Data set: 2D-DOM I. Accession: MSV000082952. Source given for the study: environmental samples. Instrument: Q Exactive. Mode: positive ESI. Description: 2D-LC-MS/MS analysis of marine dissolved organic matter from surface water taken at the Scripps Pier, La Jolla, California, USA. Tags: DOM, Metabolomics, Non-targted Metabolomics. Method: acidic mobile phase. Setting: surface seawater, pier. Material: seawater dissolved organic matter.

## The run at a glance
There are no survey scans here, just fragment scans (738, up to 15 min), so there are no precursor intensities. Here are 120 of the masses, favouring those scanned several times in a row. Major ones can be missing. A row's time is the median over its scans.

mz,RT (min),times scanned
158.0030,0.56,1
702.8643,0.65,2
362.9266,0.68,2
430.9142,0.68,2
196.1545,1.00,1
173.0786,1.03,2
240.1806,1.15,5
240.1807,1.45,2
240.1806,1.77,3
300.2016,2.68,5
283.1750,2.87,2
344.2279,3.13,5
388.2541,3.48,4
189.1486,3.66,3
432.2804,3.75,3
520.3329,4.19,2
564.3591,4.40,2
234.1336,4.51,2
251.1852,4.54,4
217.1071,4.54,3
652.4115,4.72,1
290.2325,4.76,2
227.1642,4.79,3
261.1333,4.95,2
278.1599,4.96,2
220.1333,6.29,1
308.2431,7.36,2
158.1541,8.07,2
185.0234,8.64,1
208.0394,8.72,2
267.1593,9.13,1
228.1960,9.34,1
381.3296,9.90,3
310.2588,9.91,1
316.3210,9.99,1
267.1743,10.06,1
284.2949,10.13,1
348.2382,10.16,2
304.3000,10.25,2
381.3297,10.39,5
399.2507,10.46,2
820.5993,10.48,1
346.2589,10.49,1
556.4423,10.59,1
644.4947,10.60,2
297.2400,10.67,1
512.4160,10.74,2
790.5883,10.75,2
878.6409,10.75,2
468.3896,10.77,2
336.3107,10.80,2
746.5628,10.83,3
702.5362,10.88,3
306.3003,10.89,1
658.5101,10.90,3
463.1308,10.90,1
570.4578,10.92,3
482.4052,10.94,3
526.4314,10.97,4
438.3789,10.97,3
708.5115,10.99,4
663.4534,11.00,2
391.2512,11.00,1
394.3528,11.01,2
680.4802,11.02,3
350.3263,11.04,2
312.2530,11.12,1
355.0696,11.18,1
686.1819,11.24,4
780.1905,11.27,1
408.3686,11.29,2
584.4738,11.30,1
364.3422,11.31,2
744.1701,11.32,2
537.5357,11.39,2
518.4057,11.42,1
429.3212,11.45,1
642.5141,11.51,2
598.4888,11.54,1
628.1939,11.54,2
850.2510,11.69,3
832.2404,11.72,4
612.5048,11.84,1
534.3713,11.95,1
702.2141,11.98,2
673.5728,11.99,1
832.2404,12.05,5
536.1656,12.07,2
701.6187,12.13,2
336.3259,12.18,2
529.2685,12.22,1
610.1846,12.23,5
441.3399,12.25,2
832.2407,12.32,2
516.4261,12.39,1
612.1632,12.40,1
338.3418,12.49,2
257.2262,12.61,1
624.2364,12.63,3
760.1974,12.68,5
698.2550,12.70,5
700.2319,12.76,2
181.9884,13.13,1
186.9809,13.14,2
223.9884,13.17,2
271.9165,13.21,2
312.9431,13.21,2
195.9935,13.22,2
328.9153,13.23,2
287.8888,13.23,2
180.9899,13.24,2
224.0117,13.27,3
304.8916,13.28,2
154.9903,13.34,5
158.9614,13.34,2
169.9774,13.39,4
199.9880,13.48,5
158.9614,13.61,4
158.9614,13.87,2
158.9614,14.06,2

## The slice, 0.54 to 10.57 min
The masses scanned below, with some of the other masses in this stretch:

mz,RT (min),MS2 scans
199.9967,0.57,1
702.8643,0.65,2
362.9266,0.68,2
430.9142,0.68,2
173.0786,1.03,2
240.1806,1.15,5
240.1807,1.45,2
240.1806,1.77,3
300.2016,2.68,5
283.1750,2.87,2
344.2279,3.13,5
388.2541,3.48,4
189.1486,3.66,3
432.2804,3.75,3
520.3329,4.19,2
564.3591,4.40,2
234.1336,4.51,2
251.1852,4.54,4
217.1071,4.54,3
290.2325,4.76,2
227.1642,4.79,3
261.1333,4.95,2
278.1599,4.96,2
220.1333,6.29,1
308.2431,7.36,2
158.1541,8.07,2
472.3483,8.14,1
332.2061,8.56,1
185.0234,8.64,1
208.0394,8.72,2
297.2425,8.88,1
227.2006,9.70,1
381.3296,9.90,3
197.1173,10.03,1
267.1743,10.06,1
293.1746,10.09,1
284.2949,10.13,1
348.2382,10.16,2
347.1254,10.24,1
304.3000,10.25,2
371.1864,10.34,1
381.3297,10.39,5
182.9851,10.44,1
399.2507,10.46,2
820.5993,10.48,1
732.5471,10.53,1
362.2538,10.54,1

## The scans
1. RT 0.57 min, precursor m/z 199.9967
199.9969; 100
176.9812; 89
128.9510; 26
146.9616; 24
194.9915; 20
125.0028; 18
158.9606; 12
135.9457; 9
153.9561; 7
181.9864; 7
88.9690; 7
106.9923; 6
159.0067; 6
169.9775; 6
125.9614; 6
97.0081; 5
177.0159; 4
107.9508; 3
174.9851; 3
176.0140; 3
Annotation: Likely inorganic or metal-containing ion.

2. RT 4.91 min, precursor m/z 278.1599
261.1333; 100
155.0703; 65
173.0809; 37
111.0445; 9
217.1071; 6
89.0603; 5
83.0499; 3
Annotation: Precursor loses NH3 to 261.1333. Tentatively 1,4,7,10-tetraoxacyclohexadecane-11,16-dione, O=C1CCCCC(=O)OCCOCCOCCO1 (C12H20O6, [M+NH4]+).
Candidates for C12H20O6 [M+NH4]+, with the chance of each:
  1,4,7,10-tetraoxacyclohexadecane-11,16-dione, O=C1CCCCC(=O)OCCOCCOCCO1, p=61%
  other, p=39%

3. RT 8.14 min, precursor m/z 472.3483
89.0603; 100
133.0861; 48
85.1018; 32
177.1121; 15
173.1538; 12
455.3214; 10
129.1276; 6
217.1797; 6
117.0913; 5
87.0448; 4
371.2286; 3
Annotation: Tentatively CCCCCCOCCOCCOCCOCCOCCOCCOCCOCCO (C22H46O9, [M+NH4]+). Likely class: Organooxygen compounds.
Candidates for C22H46O9 [M+NH4]+, with the chance of each:
  CCCCCCOCCOCCOCCOCCOCCOCCOCCOCCO, p=59%
  CCC(C)CCOCCOCCOCCOCCOCCOCCOCCOCCO, p=8%
  other, p=33%

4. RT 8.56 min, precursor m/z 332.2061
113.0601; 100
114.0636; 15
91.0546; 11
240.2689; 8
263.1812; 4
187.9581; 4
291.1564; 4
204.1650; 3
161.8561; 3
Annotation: Fragments with one fitting formula: 113.0601 C6H9O2+, 91.0546 C7H7+. Candidate ion formulas, none certain: C16H30NO6+ 0.15.

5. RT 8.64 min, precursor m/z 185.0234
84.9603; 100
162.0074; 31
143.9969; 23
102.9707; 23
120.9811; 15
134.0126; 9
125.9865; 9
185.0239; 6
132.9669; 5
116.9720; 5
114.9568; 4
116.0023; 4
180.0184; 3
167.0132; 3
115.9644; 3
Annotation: Reads as calcium adduct ion (CaC5H9N2O3+).

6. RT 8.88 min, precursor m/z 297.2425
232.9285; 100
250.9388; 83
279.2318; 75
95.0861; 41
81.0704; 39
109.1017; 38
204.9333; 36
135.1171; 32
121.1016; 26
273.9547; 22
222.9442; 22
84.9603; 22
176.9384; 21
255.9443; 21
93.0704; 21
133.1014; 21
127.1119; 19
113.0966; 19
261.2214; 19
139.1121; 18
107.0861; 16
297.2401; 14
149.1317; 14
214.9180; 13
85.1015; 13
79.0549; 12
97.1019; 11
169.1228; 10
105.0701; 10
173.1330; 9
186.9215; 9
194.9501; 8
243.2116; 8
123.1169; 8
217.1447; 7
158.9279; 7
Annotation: Precursor loses H2O to 279.2318, 2 H2O to 261.2214. Ion formula C18H33O3+; adduct and structure open.

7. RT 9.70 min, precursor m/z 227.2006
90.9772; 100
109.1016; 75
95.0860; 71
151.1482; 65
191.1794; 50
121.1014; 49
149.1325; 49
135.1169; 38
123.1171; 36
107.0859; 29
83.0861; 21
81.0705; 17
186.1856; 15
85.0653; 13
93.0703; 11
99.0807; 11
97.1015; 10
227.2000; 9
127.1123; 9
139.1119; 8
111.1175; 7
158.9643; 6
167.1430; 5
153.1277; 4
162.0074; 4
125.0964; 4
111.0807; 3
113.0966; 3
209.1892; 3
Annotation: Precursor loses 2 H2O to 191.1794. Likely formula C14H26O2 ([M+H]+, ion C14H27O2+).

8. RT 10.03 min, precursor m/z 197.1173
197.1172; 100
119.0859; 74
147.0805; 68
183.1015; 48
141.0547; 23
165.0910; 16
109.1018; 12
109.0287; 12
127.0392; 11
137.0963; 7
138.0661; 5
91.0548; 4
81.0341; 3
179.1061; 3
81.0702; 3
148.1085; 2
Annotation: Precursor loses CH4O to 165.0910, C4H8 to 141.0547, C2H4O2 to 137.0963. Likely formula C11H16O3 ([M+H]+, ion C11H17O3+).

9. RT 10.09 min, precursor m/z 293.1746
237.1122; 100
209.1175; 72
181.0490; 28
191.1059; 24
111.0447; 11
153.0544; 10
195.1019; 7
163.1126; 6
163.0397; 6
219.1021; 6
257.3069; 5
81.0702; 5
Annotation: Precursor loses C4H8 to 237.1122. Likely formula C17H24O4 ([M+H]+, ion C17H25O4+).

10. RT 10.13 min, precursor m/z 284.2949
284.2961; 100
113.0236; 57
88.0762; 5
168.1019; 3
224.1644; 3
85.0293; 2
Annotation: Tentative composition C18H38NO+.

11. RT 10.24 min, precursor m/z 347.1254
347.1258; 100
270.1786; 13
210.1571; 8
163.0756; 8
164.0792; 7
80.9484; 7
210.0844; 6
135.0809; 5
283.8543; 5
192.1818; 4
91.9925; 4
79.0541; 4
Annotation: Ion formula C20H20NaO4+; adduct and structure open. This ion alone may not settle the call.

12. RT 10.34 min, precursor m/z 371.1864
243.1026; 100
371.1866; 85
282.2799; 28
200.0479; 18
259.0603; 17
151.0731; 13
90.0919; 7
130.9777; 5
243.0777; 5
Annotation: Fragments with one fitting formula: 90.0919 C4H12NO+. Candidate ion formulas, none certain: C22H27O5+ 0.22.

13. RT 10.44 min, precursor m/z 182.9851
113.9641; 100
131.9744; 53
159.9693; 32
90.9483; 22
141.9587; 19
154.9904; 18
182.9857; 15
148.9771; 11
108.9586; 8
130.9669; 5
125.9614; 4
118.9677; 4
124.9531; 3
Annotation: Likely inorganic or metal-containing ion.

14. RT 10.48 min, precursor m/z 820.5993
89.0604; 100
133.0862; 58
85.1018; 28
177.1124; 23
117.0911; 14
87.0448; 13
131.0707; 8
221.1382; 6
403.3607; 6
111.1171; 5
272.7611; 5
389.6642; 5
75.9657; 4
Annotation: [M+NH4]+ of C40H82O15; a weak lead is CCCCCCCCCCCCOCCOCCOCCOCCOCCOCCOCCOCCOCCOCCOCCOCCOCCOCCO or something close to it. Likely class: Organooxygen compounds.

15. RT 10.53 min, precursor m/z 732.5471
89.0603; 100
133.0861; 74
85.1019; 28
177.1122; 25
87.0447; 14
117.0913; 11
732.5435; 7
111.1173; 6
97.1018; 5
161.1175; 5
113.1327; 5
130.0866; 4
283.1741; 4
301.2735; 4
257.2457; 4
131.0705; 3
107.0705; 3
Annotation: [M+NH4]+ of C36H74O13; a weak lead is CCCCCCCCCCCCOCCOCCOCCOCCOCCOCCOCCOCCOCCOCCOCCOCCO or something close to it. Likely class: Organooxygen compounds.

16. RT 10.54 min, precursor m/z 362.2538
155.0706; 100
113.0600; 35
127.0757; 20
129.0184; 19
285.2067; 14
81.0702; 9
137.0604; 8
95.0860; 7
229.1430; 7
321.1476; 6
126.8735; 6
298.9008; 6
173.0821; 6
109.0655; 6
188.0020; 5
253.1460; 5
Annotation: Tentative composition C18H36NO6+.

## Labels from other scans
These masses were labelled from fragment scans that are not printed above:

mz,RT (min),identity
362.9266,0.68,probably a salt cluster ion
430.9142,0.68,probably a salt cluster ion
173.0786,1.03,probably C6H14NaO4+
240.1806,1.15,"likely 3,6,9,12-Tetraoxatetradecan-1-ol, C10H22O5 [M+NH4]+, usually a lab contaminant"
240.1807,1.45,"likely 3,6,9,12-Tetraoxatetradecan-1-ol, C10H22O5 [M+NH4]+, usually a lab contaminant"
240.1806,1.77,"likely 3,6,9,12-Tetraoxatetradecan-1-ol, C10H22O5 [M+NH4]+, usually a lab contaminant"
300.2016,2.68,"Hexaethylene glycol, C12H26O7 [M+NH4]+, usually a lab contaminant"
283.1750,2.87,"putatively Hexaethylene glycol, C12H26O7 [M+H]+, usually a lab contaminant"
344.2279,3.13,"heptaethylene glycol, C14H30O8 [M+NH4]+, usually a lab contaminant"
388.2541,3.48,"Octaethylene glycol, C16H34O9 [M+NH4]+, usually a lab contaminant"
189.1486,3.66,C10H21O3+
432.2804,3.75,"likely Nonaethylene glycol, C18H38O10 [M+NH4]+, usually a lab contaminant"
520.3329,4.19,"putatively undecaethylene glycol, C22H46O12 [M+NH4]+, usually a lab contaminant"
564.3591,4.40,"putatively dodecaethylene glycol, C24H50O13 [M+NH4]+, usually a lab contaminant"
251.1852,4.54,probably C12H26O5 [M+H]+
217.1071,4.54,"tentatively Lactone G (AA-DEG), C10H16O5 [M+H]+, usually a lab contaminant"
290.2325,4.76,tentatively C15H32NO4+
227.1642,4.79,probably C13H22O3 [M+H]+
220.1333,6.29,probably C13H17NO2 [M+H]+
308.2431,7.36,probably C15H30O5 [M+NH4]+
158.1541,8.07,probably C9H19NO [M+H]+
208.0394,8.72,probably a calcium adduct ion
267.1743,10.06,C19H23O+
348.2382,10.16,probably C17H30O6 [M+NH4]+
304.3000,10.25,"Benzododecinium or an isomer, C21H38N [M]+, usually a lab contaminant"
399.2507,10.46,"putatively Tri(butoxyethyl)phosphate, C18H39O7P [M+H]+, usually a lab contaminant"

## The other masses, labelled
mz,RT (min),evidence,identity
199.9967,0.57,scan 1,probably an inorganic or metal-containing ion
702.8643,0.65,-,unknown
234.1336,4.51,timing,"probably [M+NH4]+ of the molecule that gives 217.1071 (tentatively Lactone G (AA-DEG)), usually a lab contaminant"
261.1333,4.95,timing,"probably [M+H]+ of the molecule that gives 278.1599 (tentatively 1,4,7,10-tetraoxacyclohexadecane-11,16-dione), usually a lab contaminant"
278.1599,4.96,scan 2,"tentatively 1,4,7,10-tetraoxacyclohexadecane-11,16-dione, C12H20O6 [M+NH4]+, usually a lab contaminant"
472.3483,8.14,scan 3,"tentatively CCCCCCOCCOCCOCCOCCOCCOCCOCCOCCO, C22H46O9 [M+NH4]+, usually a lab contaminant"
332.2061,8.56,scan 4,unknown
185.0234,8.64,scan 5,probably a calcium adduct ion
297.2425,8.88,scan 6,probably C18H33O3+
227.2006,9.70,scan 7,probably C14H26O2 [M+H]+
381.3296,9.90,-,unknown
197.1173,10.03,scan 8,probably C11H16O3 [M+H]+
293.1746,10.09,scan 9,probably C17H24O4 [M+H]+
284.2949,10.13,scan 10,tentatively C18H38NO+
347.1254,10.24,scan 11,probably C20H20NaO4+
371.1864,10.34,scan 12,unknown
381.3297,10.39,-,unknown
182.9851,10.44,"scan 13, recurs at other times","probably an inorganic or metal-containing ion (perhaps background, or a peak's tail)"
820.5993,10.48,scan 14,"tentatively CCCCCCCCCCCCOCCOCCOCCOCCOCCOCCOCCOCCOCCOCCOCCOCCOCCOCCO or an isomer, C40H82O15 [M+NH4]+, usually a lab contaminant"
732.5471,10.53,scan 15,"tentatively CCCCCCCCCCCCOCCOCCOCCOCCOCCOCCOCCOCCOCCOCCOCCOCCO or an isomer, C36H74O13 [M+NH4]+, usually a lab contaminant"
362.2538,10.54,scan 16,tentatively C18H36NO6+

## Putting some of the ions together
- At 4.54 min, 2 masses probably come from one molecule, tentatively Lactone G (AA-DEG) (C10H16O5), usually a lab contaminant: 217.1071 [M+H]+ and 234.1336 [M+NH4]+.
- At 4.96 min, 2 masses probably come from one molecule, tentatively 1,4,7,10-tetraoxacyclohexadecane-11,16-dione (C12H20O6), usually a lab contaminant: 278.1599 [M+NH4]+ and 261.1333 [M+H]+.